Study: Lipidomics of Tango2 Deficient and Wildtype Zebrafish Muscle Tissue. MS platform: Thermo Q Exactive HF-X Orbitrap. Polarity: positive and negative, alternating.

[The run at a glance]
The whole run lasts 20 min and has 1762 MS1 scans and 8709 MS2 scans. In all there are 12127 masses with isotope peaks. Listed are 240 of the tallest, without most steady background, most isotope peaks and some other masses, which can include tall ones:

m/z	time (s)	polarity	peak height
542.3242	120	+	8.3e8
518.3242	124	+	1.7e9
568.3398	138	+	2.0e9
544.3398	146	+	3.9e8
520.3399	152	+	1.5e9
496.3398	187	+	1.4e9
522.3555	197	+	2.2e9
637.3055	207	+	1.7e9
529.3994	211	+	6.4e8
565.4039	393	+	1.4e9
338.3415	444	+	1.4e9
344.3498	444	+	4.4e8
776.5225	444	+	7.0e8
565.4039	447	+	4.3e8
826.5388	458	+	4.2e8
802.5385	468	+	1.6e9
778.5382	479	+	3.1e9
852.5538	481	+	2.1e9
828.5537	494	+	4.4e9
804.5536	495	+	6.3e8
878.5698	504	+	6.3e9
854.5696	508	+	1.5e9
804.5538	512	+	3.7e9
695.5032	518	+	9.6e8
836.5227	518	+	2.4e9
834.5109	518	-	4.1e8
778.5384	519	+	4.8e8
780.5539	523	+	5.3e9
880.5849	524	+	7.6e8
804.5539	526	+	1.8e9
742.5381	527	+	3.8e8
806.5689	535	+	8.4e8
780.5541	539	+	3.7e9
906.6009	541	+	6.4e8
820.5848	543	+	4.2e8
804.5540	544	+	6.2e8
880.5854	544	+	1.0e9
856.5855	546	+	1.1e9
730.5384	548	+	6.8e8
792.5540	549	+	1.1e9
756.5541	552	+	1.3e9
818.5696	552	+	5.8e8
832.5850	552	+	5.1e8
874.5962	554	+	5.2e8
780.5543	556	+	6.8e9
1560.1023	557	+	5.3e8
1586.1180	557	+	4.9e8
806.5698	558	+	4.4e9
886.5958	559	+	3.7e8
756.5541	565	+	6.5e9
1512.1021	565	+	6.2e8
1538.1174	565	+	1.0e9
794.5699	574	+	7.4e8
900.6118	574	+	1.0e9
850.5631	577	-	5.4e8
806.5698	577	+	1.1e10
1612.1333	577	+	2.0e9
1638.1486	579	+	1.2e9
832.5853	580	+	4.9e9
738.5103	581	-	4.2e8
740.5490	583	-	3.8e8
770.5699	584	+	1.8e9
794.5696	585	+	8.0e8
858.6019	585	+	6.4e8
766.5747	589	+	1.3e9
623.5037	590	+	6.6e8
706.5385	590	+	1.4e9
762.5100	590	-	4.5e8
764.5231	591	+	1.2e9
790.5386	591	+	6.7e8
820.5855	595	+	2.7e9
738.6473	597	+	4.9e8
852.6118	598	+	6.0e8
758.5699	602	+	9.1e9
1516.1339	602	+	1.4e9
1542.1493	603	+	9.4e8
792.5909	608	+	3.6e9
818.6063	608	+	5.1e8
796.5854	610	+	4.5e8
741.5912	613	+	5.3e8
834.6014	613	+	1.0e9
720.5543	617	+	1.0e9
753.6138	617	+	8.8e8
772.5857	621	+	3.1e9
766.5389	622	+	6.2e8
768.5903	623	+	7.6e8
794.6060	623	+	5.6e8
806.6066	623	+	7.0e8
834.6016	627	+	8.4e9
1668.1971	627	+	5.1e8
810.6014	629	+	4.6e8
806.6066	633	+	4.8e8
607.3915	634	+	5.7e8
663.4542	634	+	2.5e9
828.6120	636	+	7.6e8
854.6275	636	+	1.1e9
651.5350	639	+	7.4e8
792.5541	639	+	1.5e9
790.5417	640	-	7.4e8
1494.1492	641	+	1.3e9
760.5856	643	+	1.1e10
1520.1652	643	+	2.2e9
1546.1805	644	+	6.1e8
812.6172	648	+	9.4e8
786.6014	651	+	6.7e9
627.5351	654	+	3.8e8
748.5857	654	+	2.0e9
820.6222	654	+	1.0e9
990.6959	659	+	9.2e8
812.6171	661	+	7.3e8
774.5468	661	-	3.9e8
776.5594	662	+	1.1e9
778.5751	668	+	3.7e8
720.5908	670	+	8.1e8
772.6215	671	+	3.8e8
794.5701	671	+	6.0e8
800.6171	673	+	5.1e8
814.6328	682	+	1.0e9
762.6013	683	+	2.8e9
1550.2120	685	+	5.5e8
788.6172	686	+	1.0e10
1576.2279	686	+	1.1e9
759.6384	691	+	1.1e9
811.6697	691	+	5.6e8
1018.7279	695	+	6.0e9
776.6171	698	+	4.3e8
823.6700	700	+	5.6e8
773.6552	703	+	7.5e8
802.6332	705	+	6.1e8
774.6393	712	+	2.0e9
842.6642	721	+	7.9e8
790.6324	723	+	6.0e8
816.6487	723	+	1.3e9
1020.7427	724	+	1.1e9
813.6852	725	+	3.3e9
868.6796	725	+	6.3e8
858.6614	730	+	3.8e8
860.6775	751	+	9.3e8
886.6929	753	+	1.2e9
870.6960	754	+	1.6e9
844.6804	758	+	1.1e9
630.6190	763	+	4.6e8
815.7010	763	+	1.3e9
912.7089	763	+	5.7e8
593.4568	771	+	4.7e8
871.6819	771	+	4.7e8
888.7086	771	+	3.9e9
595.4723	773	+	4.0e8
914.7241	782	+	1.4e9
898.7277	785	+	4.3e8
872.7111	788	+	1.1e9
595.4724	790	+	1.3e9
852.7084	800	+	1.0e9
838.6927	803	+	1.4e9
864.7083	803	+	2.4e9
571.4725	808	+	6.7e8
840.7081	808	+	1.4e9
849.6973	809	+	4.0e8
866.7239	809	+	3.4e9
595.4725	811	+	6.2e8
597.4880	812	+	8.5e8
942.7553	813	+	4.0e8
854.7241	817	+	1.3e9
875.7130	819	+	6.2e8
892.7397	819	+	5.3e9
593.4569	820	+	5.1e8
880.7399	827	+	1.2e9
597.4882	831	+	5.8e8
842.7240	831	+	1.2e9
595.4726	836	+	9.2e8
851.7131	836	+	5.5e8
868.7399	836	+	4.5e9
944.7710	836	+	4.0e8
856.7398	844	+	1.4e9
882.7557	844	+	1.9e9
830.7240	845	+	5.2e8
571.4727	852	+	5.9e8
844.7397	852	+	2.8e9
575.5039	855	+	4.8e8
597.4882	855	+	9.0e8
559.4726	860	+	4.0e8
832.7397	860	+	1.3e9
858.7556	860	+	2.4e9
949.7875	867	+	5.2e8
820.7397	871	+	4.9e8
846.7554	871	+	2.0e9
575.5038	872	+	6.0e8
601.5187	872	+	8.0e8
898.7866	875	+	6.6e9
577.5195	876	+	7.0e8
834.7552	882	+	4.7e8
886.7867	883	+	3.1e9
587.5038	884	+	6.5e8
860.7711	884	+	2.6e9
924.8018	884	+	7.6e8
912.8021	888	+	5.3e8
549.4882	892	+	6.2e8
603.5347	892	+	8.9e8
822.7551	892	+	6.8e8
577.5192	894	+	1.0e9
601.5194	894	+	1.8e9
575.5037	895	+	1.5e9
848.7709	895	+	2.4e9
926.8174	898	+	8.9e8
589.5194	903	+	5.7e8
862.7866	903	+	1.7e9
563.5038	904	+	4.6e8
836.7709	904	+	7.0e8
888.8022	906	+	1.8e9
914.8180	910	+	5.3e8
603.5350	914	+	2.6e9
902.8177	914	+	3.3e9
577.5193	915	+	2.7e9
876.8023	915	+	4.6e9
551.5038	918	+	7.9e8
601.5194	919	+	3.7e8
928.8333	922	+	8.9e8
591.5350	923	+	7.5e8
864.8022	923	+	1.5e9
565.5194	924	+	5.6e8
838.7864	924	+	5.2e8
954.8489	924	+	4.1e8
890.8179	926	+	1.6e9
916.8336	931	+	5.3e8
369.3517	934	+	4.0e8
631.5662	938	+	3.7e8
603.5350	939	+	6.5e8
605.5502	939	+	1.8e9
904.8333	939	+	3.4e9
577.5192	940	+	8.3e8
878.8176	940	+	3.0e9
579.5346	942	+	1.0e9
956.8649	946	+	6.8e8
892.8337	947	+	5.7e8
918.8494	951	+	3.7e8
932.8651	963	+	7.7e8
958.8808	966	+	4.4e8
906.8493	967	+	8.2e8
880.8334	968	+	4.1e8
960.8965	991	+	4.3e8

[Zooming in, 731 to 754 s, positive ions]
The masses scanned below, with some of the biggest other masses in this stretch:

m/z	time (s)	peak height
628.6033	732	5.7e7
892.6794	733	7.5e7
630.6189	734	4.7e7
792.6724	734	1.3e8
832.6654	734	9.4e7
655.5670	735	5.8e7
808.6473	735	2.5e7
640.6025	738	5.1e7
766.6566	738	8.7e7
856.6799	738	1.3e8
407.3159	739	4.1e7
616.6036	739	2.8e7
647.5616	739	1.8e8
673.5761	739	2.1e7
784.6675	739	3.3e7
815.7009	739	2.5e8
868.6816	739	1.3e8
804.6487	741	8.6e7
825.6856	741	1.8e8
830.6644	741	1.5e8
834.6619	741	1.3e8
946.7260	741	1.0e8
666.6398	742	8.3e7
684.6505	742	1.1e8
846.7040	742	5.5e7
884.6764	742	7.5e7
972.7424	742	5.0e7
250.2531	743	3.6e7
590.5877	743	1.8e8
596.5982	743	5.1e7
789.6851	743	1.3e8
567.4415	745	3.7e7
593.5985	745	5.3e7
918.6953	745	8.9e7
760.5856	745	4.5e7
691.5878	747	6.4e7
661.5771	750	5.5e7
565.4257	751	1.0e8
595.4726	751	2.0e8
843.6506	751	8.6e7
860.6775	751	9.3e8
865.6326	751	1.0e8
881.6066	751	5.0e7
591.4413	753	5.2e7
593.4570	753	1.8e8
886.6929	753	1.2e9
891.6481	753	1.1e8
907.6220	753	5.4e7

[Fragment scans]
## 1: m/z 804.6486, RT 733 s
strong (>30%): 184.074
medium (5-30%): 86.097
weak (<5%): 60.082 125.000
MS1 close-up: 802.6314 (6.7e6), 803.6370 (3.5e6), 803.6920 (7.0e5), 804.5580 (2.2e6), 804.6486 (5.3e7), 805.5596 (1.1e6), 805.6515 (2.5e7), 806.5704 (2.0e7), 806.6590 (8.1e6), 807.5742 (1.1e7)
Ion C45H91NO8P+, likely [M+H]+ of C45H90NO8P; structure open. Confidence 0.99.
Peak assignments:
- 184.074 C5H15NO4P+
- 86.097 C5H12N+

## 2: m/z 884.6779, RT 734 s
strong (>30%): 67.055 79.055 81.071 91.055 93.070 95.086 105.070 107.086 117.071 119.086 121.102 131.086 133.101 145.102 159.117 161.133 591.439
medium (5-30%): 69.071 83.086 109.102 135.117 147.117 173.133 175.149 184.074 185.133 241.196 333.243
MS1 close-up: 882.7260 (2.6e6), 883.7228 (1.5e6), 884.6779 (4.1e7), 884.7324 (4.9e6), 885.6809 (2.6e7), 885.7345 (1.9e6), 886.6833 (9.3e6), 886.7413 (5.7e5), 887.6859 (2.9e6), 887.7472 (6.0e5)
[M+NH4]+ of TG 54:12, C57H86O6 (rule-based lipid annotation).
Peak assignments:
- 333.243 C21H33O3+
- 241.196 C18H25+
- 185.133 C14H17+
- 175.149 C13H19+
- 173.133 C13H17+
- 161.133 C12H17+
- 159.117 C12H15+
- 147.117 C11H15+
- 145.102 C11H13+
- 135.117 C10H15+
- 133.101 C10H13+
- 131.086 C10H11+
- 121.102 C9H13+
- 119.086 C9H11+
- 117.071 C9H9+
- 109.102 C8H13+
- 107.086 C8H11+
- 105.070 C8H9+
- 95.086 C7H11+
- 93.070 C7H9+
- 91.055 C7H7+
- 83.086 C6H11+
- 81.071 C6H9+
- 79.055 C6H7+
- 69.071 C5H9+
- 67.055 C5H7+

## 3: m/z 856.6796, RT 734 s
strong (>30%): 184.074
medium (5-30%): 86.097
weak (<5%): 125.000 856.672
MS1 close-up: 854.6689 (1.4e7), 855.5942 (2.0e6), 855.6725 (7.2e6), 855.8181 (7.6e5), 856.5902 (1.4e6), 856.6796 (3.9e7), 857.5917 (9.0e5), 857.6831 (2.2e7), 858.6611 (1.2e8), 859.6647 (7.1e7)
Ion C49H95NO8P+, likely [M+H]+ of C49H94NO8P; structure open. Confidence 0.99.
Peak assignments:
- 184.074 C5H15NO4P+
- 86.097 C5H12N+

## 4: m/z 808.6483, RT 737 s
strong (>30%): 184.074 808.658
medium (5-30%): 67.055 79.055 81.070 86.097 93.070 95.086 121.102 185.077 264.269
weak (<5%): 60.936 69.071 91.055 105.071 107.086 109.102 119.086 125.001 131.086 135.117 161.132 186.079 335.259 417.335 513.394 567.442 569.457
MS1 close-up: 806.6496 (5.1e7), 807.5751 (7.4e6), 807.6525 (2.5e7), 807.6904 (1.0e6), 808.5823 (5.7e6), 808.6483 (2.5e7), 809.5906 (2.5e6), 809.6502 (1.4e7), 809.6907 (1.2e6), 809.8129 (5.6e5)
Fragments with one fitting formula: 121.102 C9H13+, 95.086 C7H11+, 93.070 C7H9+, 86.097 C5H12N+, 81.070 C6H9+, 79.055 C6H7+, 67.055 C5H7+.

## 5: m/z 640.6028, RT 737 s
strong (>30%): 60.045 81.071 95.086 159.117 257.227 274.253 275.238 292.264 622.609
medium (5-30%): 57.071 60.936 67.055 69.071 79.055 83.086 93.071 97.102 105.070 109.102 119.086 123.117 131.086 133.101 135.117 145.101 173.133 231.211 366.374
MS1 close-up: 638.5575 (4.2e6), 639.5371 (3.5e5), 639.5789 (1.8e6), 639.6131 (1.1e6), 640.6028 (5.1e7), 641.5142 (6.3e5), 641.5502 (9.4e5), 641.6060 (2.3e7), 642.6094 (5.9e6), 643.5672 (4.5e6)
Precursor ion composition C43H78NO2+; no structure assigned.
Peak assignments:
- 366.374 C24H48NO+
- 292.264 C19H34NO+
- 275.238 C19H31O+
- 274.253 C19H32N+
- 257.227 C19H29+
- 173.133 C13H17+
- 159.117 C12H15+
- 145.101 C11H13+
- 135.117 C10H15+
- 133.101 C10H13+
- 131.086 C10H11+
- 123.117 C9H15+
- 119.086 C9H11+
- 109.102 C8H13+
- 105.070 C8H9+
- 97.102 C7H13+
- 95.086 C7H11+
- 93.071 C7H9+
- 83.086 C6H11+
- 81.071 C6H9+
- 79.055 C6H7+
- 69.071 C5H9+
- 67.055 C5H7+
- 57.071 C4H9+

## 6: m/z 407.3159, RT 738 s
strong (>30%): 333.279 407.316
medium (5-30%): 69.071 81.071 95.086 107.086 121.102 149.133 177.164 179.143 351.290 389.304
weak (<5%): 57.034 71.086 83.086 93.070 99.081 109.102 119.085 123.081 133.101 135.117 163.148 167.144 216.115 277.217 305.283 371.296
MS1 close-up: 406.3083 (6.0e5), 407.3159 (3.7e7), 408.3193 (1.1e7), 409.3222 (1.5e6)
The ion is C25H43O4+. May be an in-source fragment. Confidence 0.98.
Peak assignments:
- 407.316 precursor
- 371.296 C25H39O2+ (loss of 2 H2O)
- 351.290 C22H39O3+ (loss of C3H4O)
- 333.279 C22H37O2+ (loss of C3H6O2)
- 277.217 C18H29O2+ (loss of C7H14O2)
- 179.143 C12H19O+
- 177.164 C13H21+
- 167.144 C11H19O+
- 163.148 C12H19+
- 149.133 C11H17+
- 135.117 C10H15+
- 133.101 C10H13+
- 123.081 C8H11O+
- 121.102 C9H13+
- 119.085 C9H11+
- 109.102 C8H13+
- 107.086 C8H11+
- 99.081 C6H11O+
- 95.086 C7H11+
- 93.070 C7H9+
- 83.086 C6H11+
- 81.071 C6H9+
- 71.086 C5H11+
- 69.071 C5H9+
- 57.034 C3H5O+

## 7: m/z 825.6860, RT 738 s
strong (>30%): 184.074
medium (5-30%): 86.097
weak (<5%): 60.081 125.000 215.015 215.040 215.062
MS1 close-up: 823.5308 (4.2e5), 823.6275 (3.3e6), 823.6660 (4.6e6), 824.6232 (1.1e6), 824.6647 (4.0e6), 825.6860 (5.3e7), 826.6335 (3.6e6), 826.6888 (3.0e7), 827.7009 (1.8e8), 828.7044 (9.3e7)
The ion is C48H94N2O6P+. Confidence 0.99.
Peak assignments:
- 184.074 C5H15NO4P+
- 86.097 C5H12N+

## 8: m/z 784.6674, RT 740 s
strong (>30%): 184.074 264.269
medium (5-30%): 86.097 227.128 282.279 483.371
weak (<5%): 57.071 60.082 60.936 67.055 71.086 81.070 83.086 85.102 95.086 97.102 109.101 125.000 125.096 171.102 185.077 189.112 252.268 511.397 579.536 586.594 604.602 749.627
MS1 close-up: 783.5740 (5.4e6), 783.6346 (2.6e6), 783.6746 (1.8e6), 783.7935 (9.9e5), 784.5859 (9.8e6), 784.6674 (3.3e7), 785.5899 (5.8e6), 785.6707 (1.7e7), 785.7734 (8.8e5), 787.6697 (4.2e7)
Level 3: HexCer 18:1;O2/22:0 | C46H89NO8 | [M+H]+.
Peak assignments:
- 579.536 C37H71O4+
- 483.371 C28H51O6+
- 264.269 C18H34N+
- 227.128 C12H19O4+
- 125.096 C8H13O+

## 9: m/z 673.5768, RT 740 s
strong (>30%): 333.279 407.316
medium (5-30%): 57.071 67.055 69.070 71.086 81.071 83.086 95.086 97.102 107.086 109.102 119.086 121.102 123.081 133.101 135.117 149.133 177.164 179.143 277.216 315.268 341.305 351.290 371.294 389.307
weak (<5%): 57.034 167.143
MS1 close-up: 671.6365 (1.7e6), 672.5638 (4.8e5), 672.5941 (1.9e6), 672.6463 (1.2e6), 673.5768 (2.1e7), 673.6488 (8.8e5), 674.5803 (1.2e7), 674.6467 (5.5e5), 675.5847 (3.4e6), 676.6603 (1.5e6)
Best ion formula, uncertain: C43H77O5+. This ion alone may not settle the call. Confidence 0.77.
Peak assignments:
- 407.316 C25H43O4+
- 389.307 C25H41O3+
- 351.290 C22H39O3+
- 341.305 C21H41O3+
- 333.279 C22H37O2+
- 179.143 C12H19O+
- 177.164 C13H21+
- 167.143 C11H19O+
- 149.133 C11H17+
- 135.117 C10H15+
- 133.101 C10H13+
- 123.081 C8H11O+
- 121.102 C9H13+
- 119.086 C9H11+
- 109.102 C8H13+
- 107.086 C8H11+
- 97.102 C7H13+
- 95.086 C7H11+
- 83.086 C6H11+
- 81.071 C6H9+
- 71.086 C5H11+
- 69.070 C5H9+
- 67.055 C5H7+
- 57.071 C4H9+
- 57.034 C3H5O+

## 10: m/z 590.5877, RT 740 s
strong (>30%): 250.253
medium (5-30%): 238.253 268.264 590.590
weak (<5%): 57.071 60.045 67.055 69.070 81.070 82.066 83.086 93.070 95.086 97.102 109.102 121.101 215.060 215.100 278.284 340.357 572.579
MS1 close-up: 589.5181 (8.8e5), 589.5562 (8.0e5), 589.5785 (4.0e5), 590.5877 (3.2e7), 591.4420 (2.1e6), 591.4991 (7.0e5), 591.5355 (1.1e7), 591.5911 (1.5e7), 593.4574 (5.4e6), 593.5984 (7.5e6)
The ion is C39H76NO2+. Confidence 1.00.
Peak assignments:
- 590.590 precursor
- 268.264 C17H34NO+
- 250.253 C17H32N+
- 238.253 C16H32N+

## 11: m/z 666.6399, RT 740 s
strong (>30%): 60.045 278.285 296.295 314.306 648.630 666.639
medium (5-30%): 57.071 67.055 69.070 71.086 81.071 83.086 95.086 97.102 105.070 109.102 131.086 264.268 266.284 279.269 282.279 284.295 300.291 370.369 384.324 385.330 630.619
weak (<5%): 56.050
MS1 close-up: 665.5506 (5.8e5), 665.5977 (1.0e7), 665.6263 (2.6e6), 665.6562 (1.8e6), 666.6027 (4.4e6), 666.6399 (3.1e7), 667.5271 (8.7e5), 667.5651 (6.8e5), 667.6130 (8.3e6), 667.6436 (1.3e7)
The ion is C42H84NO4+. Confidence 1.00.
Peak assignments:
- 666.639 precursor
- 648.630 C42H82NO3+ (loss of H2O)
- 630.619 C42H80NO2+ (loss of 2 H2O)
- 370.369 C23H48NO2+
- 314.306 C19H40NO2+
- 300.291 C18H38NO2+
- 296.295 C19H38NO+
- 284.295 C18H38NO+
- 282.279 C18H36NO+
- 279.269 C19H35O+
- 278.285 C19H36N+
- 266.284 C18H36N+
- 131.086 C10H11+
- 109.102 C8H13+
- 105.070 C8H9+
- 97.102 C7H13+
- 95.086 C7H11+
- 83.086 C6H11+
- 81.071 C6H9+
- 71.086 C5H11+
- 69.070 C5H9+
- 67.055 C5H7+
- 60.045 C2H6NO+
- 57.071 C4H9+
- 56.050 C3H6N+

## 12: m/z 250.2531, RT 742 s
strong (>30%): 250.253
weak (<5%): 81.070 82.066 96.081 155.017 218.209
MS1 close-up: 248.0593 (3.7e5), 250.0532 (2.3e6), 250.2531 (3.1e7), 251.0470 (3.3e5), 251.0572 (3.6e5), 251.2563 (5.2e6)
Comes out with scan 10, whose fragments include this mass, so it may be a piece broken off in the ion source. Without that clue: The ion is C17H32N+. Confidence 0.97.
Peak assignments:
- 250.253 precursor
- 96.081 C6H10N+ (loss of C11H22)
- 82.066 C5H8N+ (loss of C12H24)
- 81.070 C6H9+ (loss of C11H23N)

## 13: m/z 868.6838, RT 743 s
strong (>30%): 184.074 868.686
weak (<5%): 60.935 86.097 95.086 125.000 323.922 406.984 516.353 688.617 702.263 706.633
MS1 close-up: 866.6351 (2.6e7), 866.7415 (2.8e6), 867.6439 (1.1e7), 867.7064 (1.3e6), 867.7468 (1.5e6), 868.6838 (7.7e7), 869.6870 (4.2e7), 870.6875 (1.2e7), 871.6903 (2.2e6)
Lipid: PC 42:3 (C50H94NO8P, [M+H]+).
Peak assignments:
- 868.686 precursor
- 184.074 C5H15NO4P+
- 86.097 C5H12N+

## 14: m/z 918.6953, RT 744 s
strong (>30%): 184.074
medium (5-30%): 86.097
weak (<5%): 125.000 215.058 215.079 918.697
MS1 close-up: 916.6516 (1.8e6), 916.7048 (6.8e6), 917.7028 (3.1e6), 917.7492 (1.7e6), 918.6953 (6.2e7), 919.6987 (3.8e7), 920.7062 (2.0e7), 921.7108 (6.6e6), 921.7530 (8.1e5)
PC 46:6, C54H96NO8P, [M+H]+; phosphatidylcholine by its class-specific fragments.
Peak assignments:
- 918.697 precursor
- 184.074 C5H15NO4P+
- 86.097 C5H12N+

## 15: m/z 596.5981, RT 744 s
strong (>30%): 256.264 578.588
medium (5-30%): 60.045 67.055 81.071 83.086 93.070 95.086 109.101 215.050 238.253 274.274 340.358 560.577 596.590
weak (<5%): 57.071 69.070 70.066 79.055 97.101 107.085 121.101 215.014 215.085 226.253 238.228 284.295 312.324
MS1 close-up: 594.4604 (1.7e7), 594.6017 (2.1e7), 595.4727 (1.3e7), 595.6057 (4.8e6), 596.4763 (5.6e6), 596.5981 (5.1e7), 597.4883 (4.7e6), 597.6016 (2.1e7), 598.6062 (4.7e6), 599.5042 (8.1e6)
Ion C38H78NO3+, likely [M+H]+ of C38H77NO3; structure open. Confidence 0.97.
Peak assignments:
- 578.588 C38H76NO2+ (loss of H2O)
- 560.577 C38H74NO+ (loss of 2 H2O)
- 340.358 C22H46NO+
- 274.274 C16H36NO2+
- 256.264 C16H34NO+
- 238.253 C16H32N+
- 121.101 C9H13+
- 109.101 C8H13+
- 95.086 C7H11+
- 93.070 C7H9+
- 83.086 C6H11+
- 81.071 C6H9+
- 67.055 C5H7+
- 60.045 C2H6NO+
- 57.071 C4H9+

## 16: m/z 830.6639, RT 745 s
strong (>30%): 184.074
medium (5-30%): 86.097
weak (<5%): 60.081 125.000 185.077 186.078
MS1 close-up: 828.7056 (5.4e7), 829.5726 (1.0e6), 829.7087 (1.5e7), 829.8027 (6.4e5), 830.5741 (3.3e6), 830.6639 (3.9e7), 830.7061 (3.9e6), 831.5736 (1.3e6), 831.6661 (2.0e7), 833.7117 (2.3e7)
PC 39:1, C47H92NO8P, [M+H]+; phosphatidylcholine by its class-specific fragments. Sum composition; the individual chains are not resolved.
Peak assignments:
- 184.074 C5H15NO4P+
- 86.097 C5H12N+

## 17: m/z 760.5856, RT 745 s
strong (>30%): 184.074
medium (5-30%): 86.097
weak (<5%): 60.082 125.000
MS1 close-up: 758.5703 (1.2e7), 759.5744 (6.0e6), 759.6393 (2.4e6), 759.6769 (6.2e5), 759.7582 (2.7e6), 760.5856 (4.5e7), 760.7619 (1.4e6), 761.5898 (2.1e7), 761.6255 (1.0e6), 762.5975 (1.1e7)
Ion C42H83NO8P+, likely [M+H]+ of C42H82NO8P; structure open. Confidence 0.94. Likely class: Glycerophospholipids.
Peak assignments:
- 184.074 C5H15NO4P+
- 86.097 C5H12N+

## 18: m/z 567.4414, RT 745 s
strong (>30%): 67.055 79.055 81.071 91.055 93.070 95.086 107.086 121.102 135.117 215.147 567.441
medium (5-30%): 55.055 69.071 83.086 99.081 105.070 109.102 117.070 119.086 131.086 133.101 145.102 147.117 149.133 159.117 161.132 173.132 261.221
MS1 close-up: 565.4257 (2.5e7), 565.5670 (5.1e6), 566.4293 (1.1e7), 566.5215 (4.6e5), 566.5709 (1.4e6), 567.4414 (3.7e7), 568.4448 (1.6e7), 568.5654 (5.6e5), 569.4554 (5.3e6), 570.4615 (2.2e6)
The ion is C37H59O4+. Confidence 0.99.
Peak assignments:
- 567.441 precursor
- 173.132 C13H17+
- 161.132 C12H17+
- 159.117 C12H15+
- 149.133 C11H17+
- 147.117 C11H15+
- 145.102 C11H13+
- 135.117 C10H15+
- 133.101 C10H13+
- 131.086 C10H11+
- 121.102 C9H13+
- 119.086 C9H11+
- 117.070 C9H9+
- 109.102 C8H13+
- 107.086 C8H11+
- 105.070 C8H9+
- 99.081 C6H11O+
- 95.086 C7H11+
- 93.070 C7H9+
- 91.055 C7H7+
- 83.086 C6H11+
- 81.071 C6H9+
- 79.055 C6H7+
- 69.071 C5H9+
- 67.055 C5H7+
- 55.055 C4H7+

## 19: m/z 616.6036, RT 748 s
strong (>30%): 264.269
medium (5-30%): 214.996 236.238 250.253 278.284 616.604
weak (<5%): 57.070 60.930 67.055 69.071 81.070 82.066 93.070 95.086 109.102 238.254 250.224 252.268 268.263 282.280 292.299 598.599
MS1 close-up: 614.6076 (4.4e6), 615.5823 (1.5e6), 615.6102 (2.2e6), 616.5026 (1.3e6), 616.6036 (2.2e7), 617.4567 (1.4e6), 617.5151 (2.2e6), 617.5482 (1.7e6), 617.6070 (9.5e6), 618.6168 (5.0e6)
Fragments are those of a ceramide. Mass fits Cer 18:1;O2/23:1, C41H79NO3, as [M+H-H2O]+.
Peak assignments:
- 616.604 precursor
- 282.280 C18H36NO+
- 278.284 C19H36N+
- 264.269 C18H34N+
- 250.253 C17H32N+
- 236.238 C16H30N+

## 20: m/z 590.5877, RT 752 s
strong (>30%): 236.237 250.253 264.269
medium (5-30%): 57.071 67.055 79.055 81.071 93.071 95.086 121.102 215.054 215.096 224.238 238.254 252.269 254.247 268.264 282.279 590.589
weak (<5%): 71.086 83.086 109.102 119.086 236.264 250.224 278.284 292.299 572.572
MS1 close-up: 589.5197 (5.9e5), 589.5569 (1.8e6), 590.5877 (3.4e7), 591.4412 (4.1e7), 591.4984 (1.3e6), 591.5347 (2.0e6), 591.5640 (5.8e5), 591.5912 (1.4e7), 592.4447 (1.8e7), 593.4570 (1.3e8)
Cer 39:1;O2, C39H77NO3, [M+H-H2O]+; ceramide by its class-specific fragments.
Peak assignments:
- 590.589 precursor
- 282.279 C18H36NO+
- 278.284 C19H36N+
- 268.264 C17H34NO+
- 264.269 C18H34N+
- 252.269 C17H34N+
- 250.253 C17H32N+
- 238.254 C16H32N+
- 236.237 C16H30N+
- 224.238 C15H30N+
- 121.102 C9H13+
- 119.086 C9H11+
- 109.102 C8H13+
- 95.086 C7H11+
- 93.071 C7H9+
- 83.086 C6H11+
- 81.071 C6H9+
- 79.055 C6H7+
- 71.086 C5H11+
- 67.055 C5H7+
- 57.071 C4H9+

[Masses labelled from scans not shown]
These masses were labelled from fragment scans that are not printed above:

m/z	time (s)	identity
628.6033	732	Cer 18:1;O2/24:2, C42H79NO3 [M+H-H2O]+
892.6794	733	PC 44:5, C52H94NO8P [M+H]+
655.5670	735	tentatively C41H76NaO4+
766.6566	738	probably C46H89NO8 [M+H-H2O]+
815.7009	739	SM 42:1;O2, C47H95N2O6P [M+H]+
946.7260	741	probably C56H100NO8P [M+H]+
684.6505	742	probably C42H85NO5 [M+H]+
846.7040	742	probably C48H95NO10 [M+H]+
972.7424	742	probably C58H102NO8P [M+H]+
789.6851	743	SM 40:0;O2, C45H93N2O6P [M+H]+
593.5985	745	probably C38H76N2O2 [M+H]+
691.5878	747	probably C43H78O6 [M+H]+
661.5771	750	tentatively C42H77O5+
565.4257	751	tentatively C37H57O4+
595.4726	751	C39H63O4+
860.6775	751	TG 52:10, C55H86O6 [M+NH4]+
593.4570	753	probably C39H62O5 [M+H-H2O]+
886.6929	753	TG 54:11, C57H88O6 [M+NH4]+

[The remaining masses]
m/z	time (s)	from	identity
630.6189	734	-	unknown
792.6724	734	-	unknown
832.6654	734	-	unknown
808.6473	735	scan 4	unknown
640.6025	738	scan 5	C43H78NO2+
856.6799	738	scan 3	probably C49H94NO8P [M+H]+
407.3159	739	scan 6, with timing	C25H43O4+, probably an in-source fragment of the molecule that gives 673.5761 (tentatively C43H77O5+)
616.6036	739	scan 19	Cer 18:1;O2/23:1, C41H79NO3 [M+H-H2O]+
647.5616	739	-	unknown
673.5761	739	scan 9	tentatively C43H77O5+
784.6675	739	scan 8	HexCer 18:1;O2/22:0, C46H89NO8 [M+H]+
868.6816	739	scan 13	PC 42:3, C50H94NO8P [M+H]+
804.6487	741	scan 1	probably C45H90NO8P [M+H]+
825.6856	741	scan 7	C48H94N2O6P+
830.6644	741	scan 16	PC 39:1, C47H92NO8P [M+H]+
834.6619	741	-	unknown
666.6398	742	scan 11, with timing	probably [M+H-H2O]+ of the molecule that gives 684.6505 (C42H85NO5)
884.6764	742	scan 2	TG 54:12, C57H86O6 [M+NH4]+
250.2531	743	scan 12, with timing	C17H32N+, probably an in-source fragment of the molecule that gives 590.5877 (Cer 39:1;O2)
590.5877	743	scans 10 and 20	Cer 39:1;O2, C39H77NO3 [M+H-H2O]+
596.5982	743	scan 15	probably C38H77NO3 [M+H]+
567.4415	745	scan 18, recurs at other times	C37H59O4+ (perhaps background, or a peak's tail)
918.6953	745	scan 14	PC 46:6, C54H96NO8P [M+H]+
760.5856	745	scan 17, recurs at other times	probably C42H82NO8P [M+H]+ (perhaps background, or a peak's tail)
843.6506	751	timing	probably [M+H]+ of the molecule that gives 860.6775 (TG 52:10)
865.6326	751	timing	probably [M+Na]+ of the molecule that gives 860.6775 (TG 52:10)
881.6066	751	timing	probably [M+K]+ of the molecule that gives 860.6775 (TG 52:10)
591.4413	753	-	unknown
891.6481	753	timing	probably [M+Na]+ of the molecule that gives 886.6929 (TG 54:11)
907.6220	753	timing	probably [M+K]+ of the molecule that gives 886.6929 (TG 54:11)

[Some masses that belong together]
- At 742 s, 2 masses probably come from one molecule, C42H85NO5: 684.6505 [M+H]+ and 666.6398 [M+H-H2O]+.
- At 743 s, 2 masses probably come from one molecule, Cer 39:1;O2 (C39H77NO3): 590.5877 [M+H-H2O]+ and 250.2531 fragment.
- At 751 s, 4 masses probably come from one molecule, TG 52:10 (C55H86O6): 860.6775 [M+NH4]+, 843.6506 [M+H]+, 865.6326 [M+Na]+ and 881.6066 [M+K]+.
- At 753 s, 3 masses probably come from one molecule, TG 54:11 (C57H88O6): 886.6929 [M+NH4]+, 891.6481 [M+Na]+ and 907.6220 [M+K]+.